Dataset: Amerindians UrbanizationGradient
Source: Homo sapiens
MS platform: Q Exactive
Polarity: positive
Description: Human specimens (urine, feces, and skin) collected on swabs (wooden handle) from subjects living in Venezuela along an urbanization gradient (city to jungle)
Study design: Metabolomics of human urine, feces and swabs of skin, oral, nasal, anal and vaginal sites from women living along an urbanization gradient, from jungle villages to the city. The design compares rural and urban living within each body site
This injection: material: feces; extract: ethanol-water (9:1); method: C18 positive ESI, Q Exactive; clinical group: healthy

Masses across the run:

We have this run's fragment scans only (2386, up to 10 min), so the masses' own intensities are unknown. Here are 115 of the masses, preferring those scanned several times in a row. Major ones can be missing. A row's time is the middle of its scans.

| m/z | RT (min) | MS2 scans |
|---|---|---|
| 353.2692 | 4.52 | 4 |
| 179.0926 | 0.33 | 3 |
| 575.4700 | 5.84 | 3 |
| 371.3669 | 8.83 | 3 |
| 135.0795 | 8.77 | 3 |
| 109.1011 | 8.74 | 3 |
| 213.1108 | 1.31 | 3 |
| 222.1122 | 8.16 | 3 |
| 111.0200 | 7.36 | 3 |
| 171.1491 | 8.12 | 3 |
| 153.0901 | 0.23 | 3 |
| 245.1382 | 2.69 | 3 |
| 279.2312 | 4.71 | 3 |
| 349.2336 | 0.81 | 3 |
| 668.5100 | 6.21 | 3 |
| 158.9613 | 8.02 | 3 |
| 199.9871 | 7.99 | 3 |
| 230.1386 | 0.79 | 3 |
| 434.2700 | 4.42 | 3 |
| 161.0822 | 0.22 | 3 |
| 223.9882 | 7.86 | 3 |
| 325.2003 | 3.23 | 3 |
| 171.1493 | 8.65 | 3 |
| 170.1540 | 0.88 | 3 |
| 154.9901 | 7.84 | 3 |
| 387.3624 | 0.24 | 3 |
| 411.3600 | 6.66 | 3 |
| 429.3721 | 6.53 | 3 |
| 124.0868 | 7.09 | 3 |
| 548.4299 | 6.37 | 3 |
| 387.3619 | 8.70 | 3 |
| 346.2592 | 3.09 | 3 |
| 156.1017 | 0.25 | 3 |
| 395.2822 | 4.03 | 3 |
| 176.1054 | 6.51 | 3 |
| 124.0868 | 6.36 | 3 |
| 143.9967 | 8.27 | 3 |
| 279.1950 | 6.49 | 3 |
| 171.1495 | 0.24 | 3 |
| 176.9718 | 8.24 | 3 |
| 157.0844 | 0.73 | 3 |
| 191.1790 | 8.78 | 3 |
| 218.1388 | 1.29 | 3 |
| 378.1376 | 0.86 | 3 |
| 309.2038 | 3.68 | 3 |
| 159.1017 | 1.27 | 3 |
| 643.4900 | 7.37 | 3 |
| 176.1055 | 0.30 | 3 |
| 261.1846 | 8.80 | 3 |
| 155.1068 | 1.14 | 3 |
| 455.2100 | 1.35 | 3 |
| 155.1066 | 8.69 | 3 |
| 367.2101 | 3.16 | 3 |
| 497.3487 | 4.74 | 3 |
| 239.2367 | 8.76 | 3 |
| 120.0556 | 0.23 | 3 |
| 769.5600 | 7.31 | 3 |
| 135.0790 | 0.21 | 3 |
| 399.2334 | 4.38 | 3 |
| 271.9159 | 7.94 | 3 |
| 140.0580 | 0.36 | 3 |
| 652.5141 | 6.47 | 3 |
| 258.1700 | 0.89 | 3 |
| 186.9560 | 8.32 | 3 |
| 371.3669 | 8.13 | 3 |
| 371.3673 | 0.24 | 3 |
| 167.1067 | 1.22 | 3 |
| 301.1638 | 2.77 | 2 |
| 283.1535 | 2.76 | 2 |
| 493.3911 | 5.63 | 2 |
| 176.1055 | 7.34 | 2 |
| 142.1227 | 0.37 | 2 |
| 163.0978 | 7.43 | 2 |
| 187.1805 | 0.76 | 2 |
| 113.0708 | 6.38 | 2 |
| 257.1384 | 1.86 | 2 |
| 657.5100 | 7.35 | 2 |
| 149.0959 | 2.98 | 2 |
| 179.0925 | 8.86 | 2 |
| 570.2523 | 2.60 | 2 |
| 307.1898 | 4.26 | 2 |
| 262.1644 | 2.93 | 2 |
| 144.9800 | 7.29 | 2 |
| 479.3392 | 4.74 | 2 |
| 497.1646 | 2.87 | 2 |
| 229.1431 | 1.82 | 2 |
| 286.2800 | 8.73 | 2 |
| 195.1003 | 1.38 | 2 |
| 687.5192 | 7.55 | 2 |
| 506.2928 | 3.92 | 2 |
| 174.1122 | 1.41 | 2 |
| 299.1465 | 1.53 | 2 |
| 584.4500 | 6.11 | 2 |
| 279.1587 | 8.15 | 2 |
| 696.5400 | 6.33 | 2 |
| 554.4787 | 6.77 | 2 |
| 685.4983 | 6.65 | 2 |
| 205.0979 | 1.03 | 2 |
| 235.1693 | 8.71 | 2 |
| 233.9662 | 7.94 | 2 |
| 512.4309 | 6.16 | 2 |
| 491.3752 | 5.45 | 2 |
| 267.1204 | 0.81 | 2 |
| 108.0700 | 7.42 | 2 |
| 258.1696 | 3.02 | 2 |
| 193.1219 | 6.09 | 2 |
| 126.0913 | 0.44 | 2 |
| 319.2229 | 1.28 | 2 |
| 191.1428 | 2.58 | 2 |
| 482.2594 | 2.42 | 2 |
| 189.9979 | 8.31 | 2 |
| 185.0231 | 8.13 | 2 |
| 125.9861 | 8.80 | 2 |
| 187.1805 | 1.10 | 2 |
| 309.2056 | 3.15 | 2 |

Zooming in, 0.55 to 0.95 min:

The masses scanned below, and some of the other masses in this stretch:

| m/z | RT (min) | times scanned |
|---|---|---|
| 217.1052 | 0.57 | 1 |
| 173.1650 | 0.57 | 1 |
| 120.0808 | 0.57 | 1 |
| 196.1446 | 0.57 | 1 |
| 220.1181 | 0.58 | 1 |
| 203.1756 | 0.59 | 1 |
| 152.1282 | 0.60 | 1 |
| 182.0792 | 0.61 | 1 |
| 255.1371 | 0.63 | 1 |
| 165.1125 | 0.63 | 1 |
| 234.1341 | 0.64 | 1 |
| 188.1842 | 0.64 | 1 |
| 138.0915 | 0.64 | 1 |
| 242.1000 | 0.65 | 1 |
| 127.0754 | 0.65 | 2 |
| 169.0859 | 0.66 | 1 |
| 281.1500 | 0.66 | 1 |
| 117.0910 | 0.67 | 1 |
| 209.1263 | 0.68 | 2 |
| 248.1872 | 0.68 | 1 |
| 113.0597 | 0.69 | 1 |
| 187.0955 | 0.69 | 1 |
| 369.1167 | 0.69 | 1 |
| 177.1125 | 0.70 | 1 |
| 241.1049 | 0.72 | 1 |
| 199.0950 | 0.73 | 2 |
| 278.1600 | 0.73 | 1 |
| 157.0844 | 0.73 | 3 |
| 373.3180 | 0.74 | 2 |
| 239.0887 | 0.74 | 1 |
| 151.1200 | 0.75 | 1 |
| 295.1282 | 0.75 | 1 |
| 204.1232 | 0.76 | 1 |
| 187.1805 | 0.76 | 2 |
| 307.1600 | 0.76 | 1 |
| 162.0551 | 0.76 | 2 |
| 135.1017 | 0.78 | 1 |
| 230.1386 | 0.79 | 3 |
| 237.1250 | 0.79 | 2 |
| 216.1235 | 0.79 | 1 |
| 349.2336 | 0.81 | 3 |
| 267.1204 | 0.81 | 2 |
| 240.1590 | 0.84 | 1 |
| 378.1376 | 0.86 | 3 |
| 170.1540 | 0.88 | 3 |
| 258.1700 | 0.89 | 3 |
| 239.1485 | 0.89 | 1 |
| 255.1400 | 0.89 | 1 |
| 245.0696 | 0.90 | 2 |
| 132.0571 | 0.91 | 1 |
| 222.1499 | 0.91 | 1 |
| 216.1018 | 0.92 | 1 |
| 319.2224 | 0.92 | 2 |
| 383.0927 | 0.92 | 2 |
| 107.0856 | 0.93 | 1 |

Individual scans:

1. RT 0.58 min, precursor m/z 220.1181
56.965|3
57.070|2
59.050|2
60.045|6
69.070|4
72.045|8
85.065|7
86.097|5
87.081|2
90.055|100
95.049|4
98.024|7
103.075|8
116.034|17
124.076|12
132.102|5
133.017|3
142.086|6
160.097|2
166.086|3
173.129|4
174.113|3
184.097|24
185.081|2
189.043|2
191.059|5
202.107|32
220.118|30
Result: Neutral formula C9H17NO5 ([M+H]+); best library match pantothenic acid, SMILES CC(C)(CO)C(O)C(=O)NCCC(=O)O. Belongs to Organooxygen compounds.
Annotated peaks:
57.070 = C4H9+
59.050 = C3H7O+
69.070 = C5H9+
72.045 = C3H6NO+
85.065 = C5H9O+
86.097 = C5H12N+
87.081 = C5H11O+
90.055 = C3H8NO2+
95.049 = C6H7O+
98.024 = C4H4NO2+
103.075 = C5H11O2+ from *C(O)C(C)(C)CO
116.034 = C4H6NO3+ from *C(=O)NCCC(=O)O
124.076 = C7H10NO+
142.086 = C7H12NO2+ (C2H6O3 lost)
160.097 = C7H14NO3+ from *CNC(=O)C(O)C(C)(C)CO
166.086 = C9H12NO2+ (3 H2O lost)
174.113 = C8H16NO3+ (CH2O2 lost)
184.097 = C9H14NO3+ (2 H2O lost)
202.107 = C9H16NO4+ (H2O lost)
220.118 = C9H18NO5+ precursor

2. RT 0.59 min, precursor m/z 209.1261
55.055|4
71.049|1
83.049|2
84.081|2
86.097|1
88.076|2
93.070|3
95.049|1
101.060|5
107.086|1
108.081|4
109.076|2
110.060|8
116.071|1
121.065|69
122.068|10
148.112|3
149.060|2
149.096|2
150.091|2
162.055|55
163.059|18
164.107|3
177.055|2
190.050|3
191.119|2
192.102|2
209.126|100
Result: Composition C9H18N2NaO2+; not identified further. This ion alone may not settle the call.

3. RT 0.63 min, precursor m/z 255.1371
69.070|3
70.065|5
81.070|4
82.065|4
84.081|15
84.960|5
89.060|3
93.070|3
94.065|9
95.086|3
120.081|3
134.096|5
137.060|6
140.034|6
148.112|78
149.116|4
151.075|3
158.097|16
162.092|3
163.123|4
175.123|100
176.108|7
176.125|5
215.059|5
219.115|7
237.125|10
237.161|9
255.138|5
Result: Low-mass fragments fit 148.112 C10H14N+, 94.065 C6H8N+, 84.081 C5H10N+, 70.065 C4H8N+. No confident formula. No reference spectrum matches.

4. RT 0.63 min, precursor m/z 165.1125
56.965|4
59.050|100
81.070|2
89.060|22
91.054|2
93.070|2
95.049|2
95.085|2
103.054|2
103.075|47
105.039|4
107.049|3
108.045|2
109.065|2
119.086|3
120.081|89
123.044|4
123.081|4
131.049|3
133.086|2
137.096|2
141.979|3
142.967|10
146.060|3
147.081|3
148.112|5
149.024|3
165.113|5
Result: Low-mass fragments fit 120.081 C8H10N+, 89.060 C4H9O2+, 59.050 C3H7O+. Commonly read as 120.081 (phenylalanine immonium), 89.060 (polyethylene glycol unit), though other structures fit. No confident formula. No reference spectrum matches.

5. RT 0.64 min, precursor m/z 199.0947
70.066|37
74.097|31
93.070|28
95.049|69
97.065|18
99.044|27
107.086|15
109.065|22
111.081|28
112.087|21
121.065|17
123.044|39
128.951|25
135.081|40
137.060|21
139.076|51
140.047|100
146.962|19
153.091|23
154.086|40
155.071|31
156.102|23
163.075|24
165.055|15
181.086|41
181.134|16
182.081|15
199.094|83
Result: Low-mass fragments fit 107.086 C8H11+, 93.070 C7H9+, 70.066 C4H8N+. Commonly read as 70.066 (proline immonium), though other structures fit. No confident formula. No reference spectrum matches.

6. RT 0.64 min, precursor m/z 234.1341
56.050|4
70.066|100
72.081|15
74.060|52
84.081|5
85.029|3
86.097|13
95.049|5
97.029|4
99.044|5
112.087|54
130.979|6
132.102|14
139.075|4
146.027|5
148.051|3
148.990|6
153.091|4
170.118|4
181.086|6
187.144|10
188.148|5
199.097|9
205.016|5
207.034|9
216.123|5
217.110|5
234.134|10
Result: Tentative composition C10H20NO5+. Confidence 0.76.
Annotated peaks:
95.049 = C6H7O+
99.044 = C5H7O2+
181.086 = C10H13O3+ (2 H2O + NH3 lost)
199.097 = C10H15O4+ (H2O + NH3 lost)
216.123 = C10H18NO4+ (H2O lost)
234.134 = C10H20NO5+ precursor

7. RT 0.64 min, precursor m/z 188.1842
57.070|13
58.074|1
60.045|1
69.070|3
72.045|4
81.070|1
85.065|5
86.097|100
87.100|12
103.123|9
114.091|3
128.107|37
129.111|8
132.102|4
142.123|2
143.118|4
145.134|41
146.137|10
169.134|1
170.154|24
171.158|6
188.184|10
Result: Likely formula C10H22N2O ([M+H]+, ion C10H23N2O+). The selected precursor is its M+1 isotope peak. Confidence 0.85.

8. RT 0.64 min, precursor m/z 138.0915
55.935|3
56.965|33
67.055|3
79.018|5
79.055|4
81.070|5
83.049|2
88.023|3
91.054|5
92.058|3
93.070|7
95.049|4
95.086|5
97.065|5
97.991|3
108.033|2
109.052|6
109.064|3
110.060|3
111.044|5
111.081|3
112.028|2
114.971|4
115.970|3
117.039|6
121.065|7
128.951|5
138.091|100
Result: Likely formula C8H11NO ([M+H]+, ion C8H12NO+).

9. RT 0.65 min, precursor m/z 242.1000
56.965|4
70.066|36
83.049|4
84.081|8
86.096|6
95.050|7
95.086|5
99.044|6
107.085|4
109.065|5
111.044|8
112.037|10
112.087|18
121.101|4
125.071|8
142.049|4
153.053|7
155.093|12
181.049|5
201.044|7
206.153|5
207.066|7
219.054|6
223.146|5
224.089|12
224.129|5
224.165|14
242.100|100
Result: Elutes with scan 1, and the two masses fit one molecule, C9H17NO5, as [M+H]+ there and [M+Na]+ here. [M+Na]+ of C9H17NO5; best candidate, uncertain: pantothenic acid, CC(C)(CO)C(O)C(=O)NCCC(=O)O. This scan alone may not settle the call. Confidence 0.51.
Annotated peaks:
70.066 = C4H8N+
83.049 = C5H7O+
84.081 = C5H10N+
86.096 = C5H12N+
95.050 = C6H7O+
95.086 = C7H11+
99.044 = C5H7O2+
107.085 = C8H11+
109.065 = C7H9O+
111.044 = C6H7O2+
112.037 = C3H7NNaO2+
142.049 = C6H8NO3+
153.053 = C6H10NaO3+ (C3H7NO2 lost)
224.089 = C9H15NNaO4+ (H2O lost)
242.100 = C9H17NNaO5+ precursor
Ranked candidates for C9H17NO5 [M+Na]+:
51% pantothenic acid, CC(C)(CO)C(O)C(=O)NCCC(=O)O
49% not listed

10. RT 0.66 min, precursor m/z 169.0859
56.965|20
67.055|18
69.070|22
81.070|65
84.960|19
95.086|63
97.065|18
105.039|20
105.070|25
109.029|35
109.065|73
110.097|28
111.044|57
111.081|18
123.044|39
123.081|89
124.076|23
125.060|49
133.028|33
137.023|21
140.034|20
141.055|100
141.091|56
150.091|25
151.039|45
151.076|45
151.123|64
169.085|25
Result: Neutral losses: CO to 141.091, C2H4 to 141.055, C2H4O2 to 109.065, C2H2O3 to 95.086. Low-mass fragments fit 123.044 C7H7O2+, 111.044 C6H7O2+, 105.070 C8H9+, 95.086 C7H11+, 81.070 C6H9+, 69.070 C5H9+, 67.055 C5H7+. No confident formula. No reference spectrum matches.

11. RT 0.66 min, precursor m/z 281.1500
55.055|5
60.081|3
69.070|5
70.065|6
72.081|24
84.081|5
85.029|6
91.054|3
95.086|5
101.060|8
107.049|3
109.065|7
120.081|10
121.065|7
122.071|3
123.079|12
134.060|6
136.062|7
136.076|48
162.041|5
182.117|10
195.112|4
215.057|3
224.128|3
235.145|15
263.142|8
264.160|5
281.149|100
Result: Likely formula C14H20N2O4 ([M+H]+, ion C14H21N2O4+). Confidence 0.97. Likely class: Carboxylic acids and derivatives.
Annotated peaks:
55.055 = C4H7+
60.081 = C3H10N+
69.070 = C5H9+
70.065 = C4H8N+
72.081 = C4H10N+
84.081 = C5H10N+
85.029 = C4H5O2+
91.054 = C7H7+
95.086 = C7H11+
101.060 = C5H9O2+
107.049 = C7H7O+
109.065 = C7H9O+
120.081 = C8H10N+
121.065 = C8H9O+
134.060 = C8H8NO+
136.076 = C8H10NO+
182.117 = C10H16NO2+ (C4H5NO2 lost)
195.112 = C10H15N2O2+ (C4H6O2 lost)
224.128 = C12H18NO3+ (C2H3NO lost)
235.145 = C13H19N2O2+ (CH2O2 lost)
281.149 = C14H21N2O4+ precursor
Ranked candidates for C14H20N2O4 [M+H]+:
9% Val-Tyr, CC(C)C(N)C(=O)NC(Cc1ccc(O)cc1)C(=O)O
8% Tyrosyl-Valine, CC(C)C(NC(=O)C(N)Cc1ccc(O)cc1)C(=O)O
83% not listed

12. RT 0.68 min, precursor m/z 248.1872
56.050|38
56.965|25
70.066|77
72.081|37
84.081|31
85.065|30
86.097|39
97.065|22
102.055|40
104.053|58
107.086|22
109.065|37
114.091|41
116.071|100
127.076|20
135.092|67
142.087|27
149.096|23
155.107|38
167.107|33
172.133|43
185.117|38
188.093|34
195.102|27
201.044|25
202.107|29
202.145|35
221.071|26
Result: Tentative composition C12H26NO4+. This scan alone may not settle the call. Confidence 0.74.
Annotated peaks:
56.050 = C3H6N+
70.066 = C4H8N+
72.081 = C4H10N+
84.081 = C5H10N+
85.065 = C5H9O+
86.097 = C5H12N+
97.065 = C6H9O+
102.055 = C4H8NO2+
107.086 = C8H11+
109.065 = C7H9O+
114.091 = C6H12NO+
116.071 = C5H10NO2+
127.076 = C7H11O2+
149.096 = C10H13O+
155.107 = C9H15O2+
167.107 = C10H15O2+
172.133 = C9H18NO2+ (C3H8O2 lost)
185.117 = C10H17O3+
202.145 = C10H20NO3+ (C2H6O lost)

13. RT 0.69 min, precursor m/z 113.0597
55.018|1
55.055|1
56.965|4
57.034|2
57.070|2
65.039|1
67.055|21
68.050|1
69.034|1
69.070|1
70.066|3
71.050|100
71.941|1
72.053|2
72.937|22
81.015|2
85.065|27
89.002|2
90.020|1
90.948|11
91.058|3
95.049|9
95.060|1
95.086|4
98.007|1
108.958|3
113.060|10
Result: Likely formula C6H8O2 ([M+H]+, ion C6H9O2+). Confidence 0.84.
Annotated peaks:
67.055 = C5H7+ (CH2O2 lost)
71.050 = C4H7O+ (C2H2O lost)
85.065 = C5H9O+ (CO lost)
95.049 = C6H7O+ (H2O lost)
113.060 = C6H9O2+ precursor

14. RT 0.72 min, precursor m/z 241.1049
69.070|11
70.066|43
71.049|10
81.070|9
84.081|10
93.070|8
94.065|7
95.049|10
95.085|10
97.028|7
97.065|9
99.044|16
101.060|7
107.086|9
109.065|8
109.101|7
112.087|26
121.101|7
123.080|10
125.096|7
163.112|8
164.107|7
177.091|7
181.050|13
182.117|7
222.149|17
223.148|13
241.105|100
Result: Low-mass fragments fit 109.101 C8H13+, 95.085 C7H11+, 94.065 C6H8N+, 84.081 C5H10N+, 81.070 C6H9+, 70.066 C4H8N+, 69.070 C5H9+. Commonly read as 84.081 (lysine or pipecolate immonium), 70.066 (proline immonium), though other structures fit. No confident formula. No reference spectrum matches.

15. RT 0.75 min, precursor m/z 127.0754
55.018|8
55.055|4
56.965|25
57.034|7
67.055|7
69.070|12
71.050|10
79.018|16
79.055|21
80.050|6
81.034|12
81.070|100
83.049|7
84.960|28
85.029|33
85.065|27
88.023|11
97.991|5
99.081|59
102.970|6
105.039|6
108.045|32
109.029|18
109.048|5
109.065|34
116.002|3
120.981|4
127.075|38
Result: Composition C7H11O2+; not identified further. Confidence 1.00.
Annotated peaks:
55.018 = C3H3O+ (C4H8O lost)
55.055 = C4H7+ (C3H4O2 lost)
57.034 = C3H5O+ (C4H6O lost)
67.055 = C5H7+ (C2H4O2 lost)
69.070 = C5H9+ (C2H2O2 lost)
71.050 = C4H7O+ (C3H4O lost)
79.018 = C5H3O+
79.055 = C6H7+ (CH4O2 lost)
81.034 = C5H5O+ (C2H6O lost)
81.070 = C6H9+ (CH2O2 lost)
83.049 = C5H7O+ (C2H4O lost)
85.029 = C4H5O2+ (C3H6 lost)
85.065 = C5H9O+ (C2H2O lost)
99.081 = C6H11O+ (CO lost)
109.065 = C7H9O+ (H2O lost)
127.075 = C7H11O2+ precursor

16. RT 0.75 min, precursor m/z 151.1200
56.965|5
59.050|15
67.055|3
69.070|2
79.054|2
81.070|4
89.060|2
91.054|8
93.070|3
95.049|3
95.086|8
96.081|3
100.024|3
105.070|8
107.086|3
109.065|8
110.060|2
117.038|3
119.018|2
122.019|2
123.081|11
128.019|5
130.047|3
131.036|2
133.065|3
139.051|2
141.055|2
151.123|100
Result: Low-mass fragments fit 69.070 C5H9+. No confident formula. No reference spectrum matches.

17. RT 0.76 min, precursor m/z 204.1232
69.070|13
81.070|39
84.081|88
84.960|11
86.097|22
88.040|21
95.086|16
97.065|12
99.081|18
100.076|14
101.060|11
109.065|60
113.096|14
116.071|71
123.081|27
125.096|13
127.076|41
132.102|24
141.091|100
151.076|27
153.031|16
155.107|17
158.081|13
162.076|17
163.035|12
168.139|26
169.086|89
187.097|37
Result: Composition C9H18NO4+; not identified further. Confidence 1.00. Likely class: Carboxylic acids and derivatives.
Annotated peaks:
69.070 = C5H9+
81.070 = C6H9+
84.081 = C5H10N+
86.097 = C5H12N+
88.040 = C3H6NO2+
95.086 = C7H11+
97.065 = C6H9O+
99.081 = C6H11O+
100.076 = C5H10NO+
101.060 = C5H9O2+
109.065 = C7H9O+
113.096 = C7H13O+ (C2H5NO3 lost)
116.071 = C5H10NO2+ (C4H8O2 lost)
127.076 = C7H11O2+ (C2H7NO2 lost)
132.102 = C6H14NO2+ (C3H4O2 lost)
141.091 = C8H13O2+ (CH5NO2 lost)
151.076 = C9H11O2+ (2 H2O + NH3 lost)
158.081 = C7H12NO3+ (C2H6O lost)
162.076 = C6H12NO4+ (C3H6 lost)
169.086 = C9H13O3+ (H2O + NH3 lost)
187.097 = C9H15O4+ (NH3 lost)

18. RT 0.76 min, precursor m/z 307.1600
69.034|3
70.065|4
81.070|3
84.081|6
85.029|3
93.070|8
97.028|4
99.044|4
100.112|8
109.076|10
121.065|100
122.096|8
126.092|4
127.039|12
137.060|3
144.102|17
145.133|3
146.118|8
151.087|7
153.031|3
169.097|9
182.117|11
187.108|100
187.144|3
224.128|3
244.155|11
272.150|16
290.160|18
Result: Tentative formulas, best first: C11H23N4O6+, score 0.55. If right, neutral C11H22N4O6, [M+H]+. Assuming C11H23N4O6+: assigned product ions: 187.108 C8H15N2O3+, 182.117 C10H16NO2+, 169.097 C8H13N2O2+, 151.087 C8H11N2O+, 146.118 C7H16NO2+, 144.102 C7H14NO2+, 127.039 C6H7O3+, 122.096 C8H12N+, 121.065 C8H9O+, 109.076 C6H9N2+, 100.112 C6H14N+, 99.044 C5H7O2+, 93.070 C7H9+, 84.081 C5H10N+, 70.065 C4H8N+. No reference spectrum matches.

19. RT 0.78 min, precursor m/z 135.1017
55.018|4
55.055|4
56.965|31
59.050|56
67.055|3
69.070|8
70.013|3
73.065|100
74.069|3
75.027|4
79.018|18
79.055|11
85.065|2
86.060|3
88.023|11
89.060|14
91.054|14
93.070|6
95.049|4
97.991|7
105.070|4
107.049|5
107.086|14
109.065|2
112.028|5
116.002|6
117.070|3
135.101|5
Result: [M+H]+ of C6H14O3; best candidate, uncertain: 2-(2-Ethoxyethoxy)ethanol, CCOCCOCCO. Confidence 0.51. Likely class: Organooxygen compounds.
Annotated peaks:
59.050 = C3H7O+ (C3H8O2 lost)
69.070 = C5H9+
73.065 = C4H9O+ (C2H6O2 lost)
89.060 = C4H9O2+ (C2H6O lost)
135.101 = C6H15O3+ precursor
Ranked candidates for C6H14O3 [M+H]+:
51% 2-(2-Ethoxyethoxy)ethanol, CCOCCOCCO
4% 2-(1-ethoxyethoxy)ethanol, CCOC(C)OCCO
45% not listed

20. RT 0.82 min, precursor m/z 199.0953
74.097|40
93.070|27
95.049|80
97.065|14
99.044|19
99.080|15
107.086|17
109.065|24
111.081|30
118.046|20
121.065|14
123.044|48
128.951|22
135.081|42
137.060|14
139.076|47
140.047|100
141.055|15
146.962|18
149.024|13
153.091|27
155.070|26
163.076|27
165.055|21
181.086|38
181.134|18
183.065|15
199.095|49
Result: Tentative composition C10H15O4+. This scan alone may not settle the call. Confidence 0.81.
Annotated peaks:
93.070 = C7H9+
95.049 = C6H7O+
97.065 = C6H9O+
99.044 = C5H7O2+
99.080 = C6H11O+
107.086 = C8H11+ (C2H4O4 lost)
109.065 = C7H9O+ (C3H6O3 lost)
111.081 = C7H11O+ (C3H4O3 lost)
121.065 = C8H9O+ (C2H6O3 lost)
123.044 = C7H7O2+ (C3H8O2 lost)
135.081 = C9H11O+ (CH2O2 + H2O lost)
137.060 = C8H9O2+ (C2H6O2 lost)
139.076 = C8H11O2+ (C2H4O2 lost)
140.047 = C7H8O3+•
141.055 = C7H9O3+ (C3H6O lost)
153.091 = C9H13O2+ (CH2O2 lost)
155.070 = C8H11O3+ (C2H4O lost)
163.076 = C10H11O2+ (2 H2O lost)
165.055 = C9H9O3+
181.086 = C10H13O3+ (H2O lost)
183.065 = C9H11O4+ (CH4 lost)
199.095 = C10H15O4+ precursor

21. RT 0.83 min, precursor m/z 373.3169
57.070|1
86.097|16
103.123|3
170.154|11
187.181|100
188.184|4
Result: Tentative formulas, best first: C19H41N4O3+, score 0.51. If right, neutral C19H40N4O3, [M+H]+. Assuming C19H41N4O3+: assigned product ions: 187.181 C10H23N2O+, 170.154 C10H20NO+, 86.097 C5H12N+. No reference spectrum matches.

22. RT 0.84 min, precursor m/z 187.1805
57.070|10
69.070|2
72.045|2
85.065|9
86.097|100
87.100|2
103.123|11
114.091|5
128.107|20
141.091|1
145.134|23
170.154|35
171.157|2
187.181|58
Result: Composition C10H23N2O+; not identified further. Confidence 1.00.
Annotated peaks:
57.070 = C4H9+
85.065 = C5H9O+
86.097 = C5H12N+
103.123 = C5H15N2+ (C5H8O lost)
114.091 = C6H12NO+ (C4H11N lost)
128.107 = C7H14NO+ (C3H9N lost)
145.134 = C7H17N2O+ (C3H6 lost)
170.154 = C10H20NO+ (NH3 lost)
187.181 = C10H23N2O+ precursor

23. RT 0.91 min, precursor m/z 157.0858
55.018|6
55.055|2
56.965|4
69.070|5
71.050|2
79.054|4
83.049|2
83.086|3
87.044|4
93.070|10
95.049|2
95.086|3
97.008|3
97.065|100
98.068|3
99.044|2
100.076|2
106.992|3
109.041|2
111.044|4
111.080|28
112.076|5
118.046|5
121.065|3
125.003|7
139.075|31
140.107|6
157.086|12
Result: Elutes with scan 19, and together they fit one molecule, C6H14O3, as [M+H]+ there and [M+Na]+ here. Going by this scan only: Composition C8H13O3+; not identified further. Confidence 1.00.
Annotated peaks:
55.018 = C3H3O+
69.070 = C5H9+ (C3H4O3 lost)
93.070 = C7H9+ (CH2O2 + H2O lost)
97.065 = C6H9O+ (C2H4O2 lost)
111.044 = C6H7O2+ (C2H6O lost)
111.080 = C7H11O+ (CH2O2 lost)
139.075 = C8H11O2+ (H2O lost)
157.086 = C8H13O3+ precursor

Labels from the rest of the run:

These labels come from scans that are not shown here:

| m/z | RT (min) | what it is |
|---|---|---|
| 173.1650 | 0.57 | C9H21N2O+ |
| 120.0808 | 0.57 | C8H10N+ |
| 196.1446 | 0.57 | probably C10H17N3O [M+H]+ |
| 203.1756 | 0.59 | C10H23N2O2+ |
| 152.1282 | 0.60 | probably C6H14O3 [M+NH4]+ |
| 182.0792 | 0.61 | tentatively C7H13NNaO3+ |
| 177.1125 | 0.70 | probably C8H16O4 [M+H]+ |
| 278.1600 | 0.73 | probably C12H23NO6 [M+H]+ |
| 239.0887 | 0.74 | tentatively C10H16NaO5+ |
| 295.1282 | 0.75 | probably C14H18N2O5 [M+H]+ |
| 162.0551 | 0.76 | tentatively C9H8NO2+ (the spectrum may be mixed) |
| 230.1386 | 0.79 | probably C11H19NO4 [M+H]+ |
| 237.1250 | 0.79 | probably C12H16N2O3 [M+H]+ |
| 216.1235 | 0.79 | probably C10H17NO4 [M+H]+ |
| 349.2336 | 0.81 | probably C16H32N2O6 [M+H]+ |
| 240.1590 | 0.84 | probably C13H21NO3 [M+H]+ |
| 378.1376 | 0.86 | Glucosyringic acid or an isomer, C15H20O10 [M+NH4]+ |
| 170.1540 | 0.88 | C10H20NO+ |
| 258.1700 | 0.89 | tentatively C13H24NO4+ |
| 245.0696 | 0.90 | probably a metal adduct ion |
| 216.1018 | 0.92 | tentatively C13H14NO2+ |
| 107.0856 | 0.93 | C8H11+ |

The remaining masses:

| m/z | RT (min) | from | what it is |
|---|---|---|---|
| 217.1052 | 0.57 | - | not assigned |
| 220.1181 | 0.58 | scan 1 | putatively pantothenic acid, C9H17NO5 [M+H]+ |
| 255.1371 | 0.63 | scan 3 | not assigned |
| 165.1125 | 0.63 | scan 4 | not assigned |
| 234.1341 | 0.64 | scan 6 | tentatively C10H20NO5+ |
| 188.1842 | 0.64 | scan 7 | perhaps an isotope peak of C10H23N2O+ |
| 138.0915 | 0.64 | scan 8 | probably C8H11NO [M+H]+ |
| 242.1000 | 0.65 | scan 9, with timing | probably [M+Na]+ of the molecule that gives 220.1181 (putatively pantothenic acid) |
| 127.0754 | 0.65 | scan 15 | C7H11O2+ |
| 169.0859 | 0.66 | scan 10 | not assigned |
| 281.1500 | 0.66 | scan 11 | probably C14H20N2O4 [M+H]+ |
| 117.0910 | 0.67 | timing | probably [M+H-H2O]+ of the molecule that gives 152.1282 (C6H14O3) |
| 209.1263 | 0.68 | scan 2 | probably C9H18N2NaO2+ |
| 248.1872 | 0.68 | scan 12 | tentatively C12H26NO4+ |
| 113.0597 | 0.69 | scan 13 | probably C6H8O2 [M+H]+ |
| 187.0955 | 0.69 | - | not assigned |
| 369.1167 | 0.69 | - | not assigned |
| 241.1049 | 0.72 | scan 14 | not assigned |
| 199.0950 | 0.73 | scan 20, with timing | tentatively C10H15O4+, though it may just be [M+Na]+ of the molecule that gives 177.1125 (C8H16O4) |
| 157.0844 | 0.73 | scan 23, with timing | C8H13O3+, though it may just be [M+Na]+ of the molecule that gives 135.1017 (tentatively 2-(2-Ethoxyethoxy)ethanol), usually a lab contaminant |
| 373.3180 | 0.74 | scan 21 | not assigned |
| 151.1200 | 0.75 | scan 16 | not assigned |
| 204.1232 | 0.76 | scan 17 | C9H18NO4+ |
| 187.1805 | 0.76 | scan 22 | C10H23N2O+ |
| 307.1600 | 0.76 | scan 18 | not assigned |
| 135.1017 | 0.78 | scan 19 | tentatively 2-(2-Ethoxyethoxy)ethanol, C6H14O3 [M+H]+, usually a lab contaminant |
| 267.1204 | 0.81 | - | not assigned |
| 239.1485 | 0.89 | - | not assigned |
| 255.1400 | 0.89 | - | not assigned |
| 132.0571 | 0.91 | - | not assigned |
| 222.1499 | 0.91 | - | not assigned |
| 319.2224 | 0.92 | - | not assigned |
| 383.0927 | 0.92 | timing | probably [M+Na]+ of the molecule that gives 378.1376 (Glucosyringic acid or an isomer) |

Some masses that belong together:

- At 0.58 min, 2 masses probably come from one molecule, putatively pantothenic acid (C9H17NO5): 220.1181 [M+H]+ and 242.1000 [M+Na]+.
- At 0.60 min, 2 masses probably come from one molecule, C6H14O3: 152.1282 [M+NH4]+ and 117.0910 [M+H-H2O]+.
- At 0.86 min, 2 masses probably come from one molecule, Glucosyringic acid or an isomer (C15H20O10): 378.1376 [M+NH4]+ and 383.0927 [M+Na]+.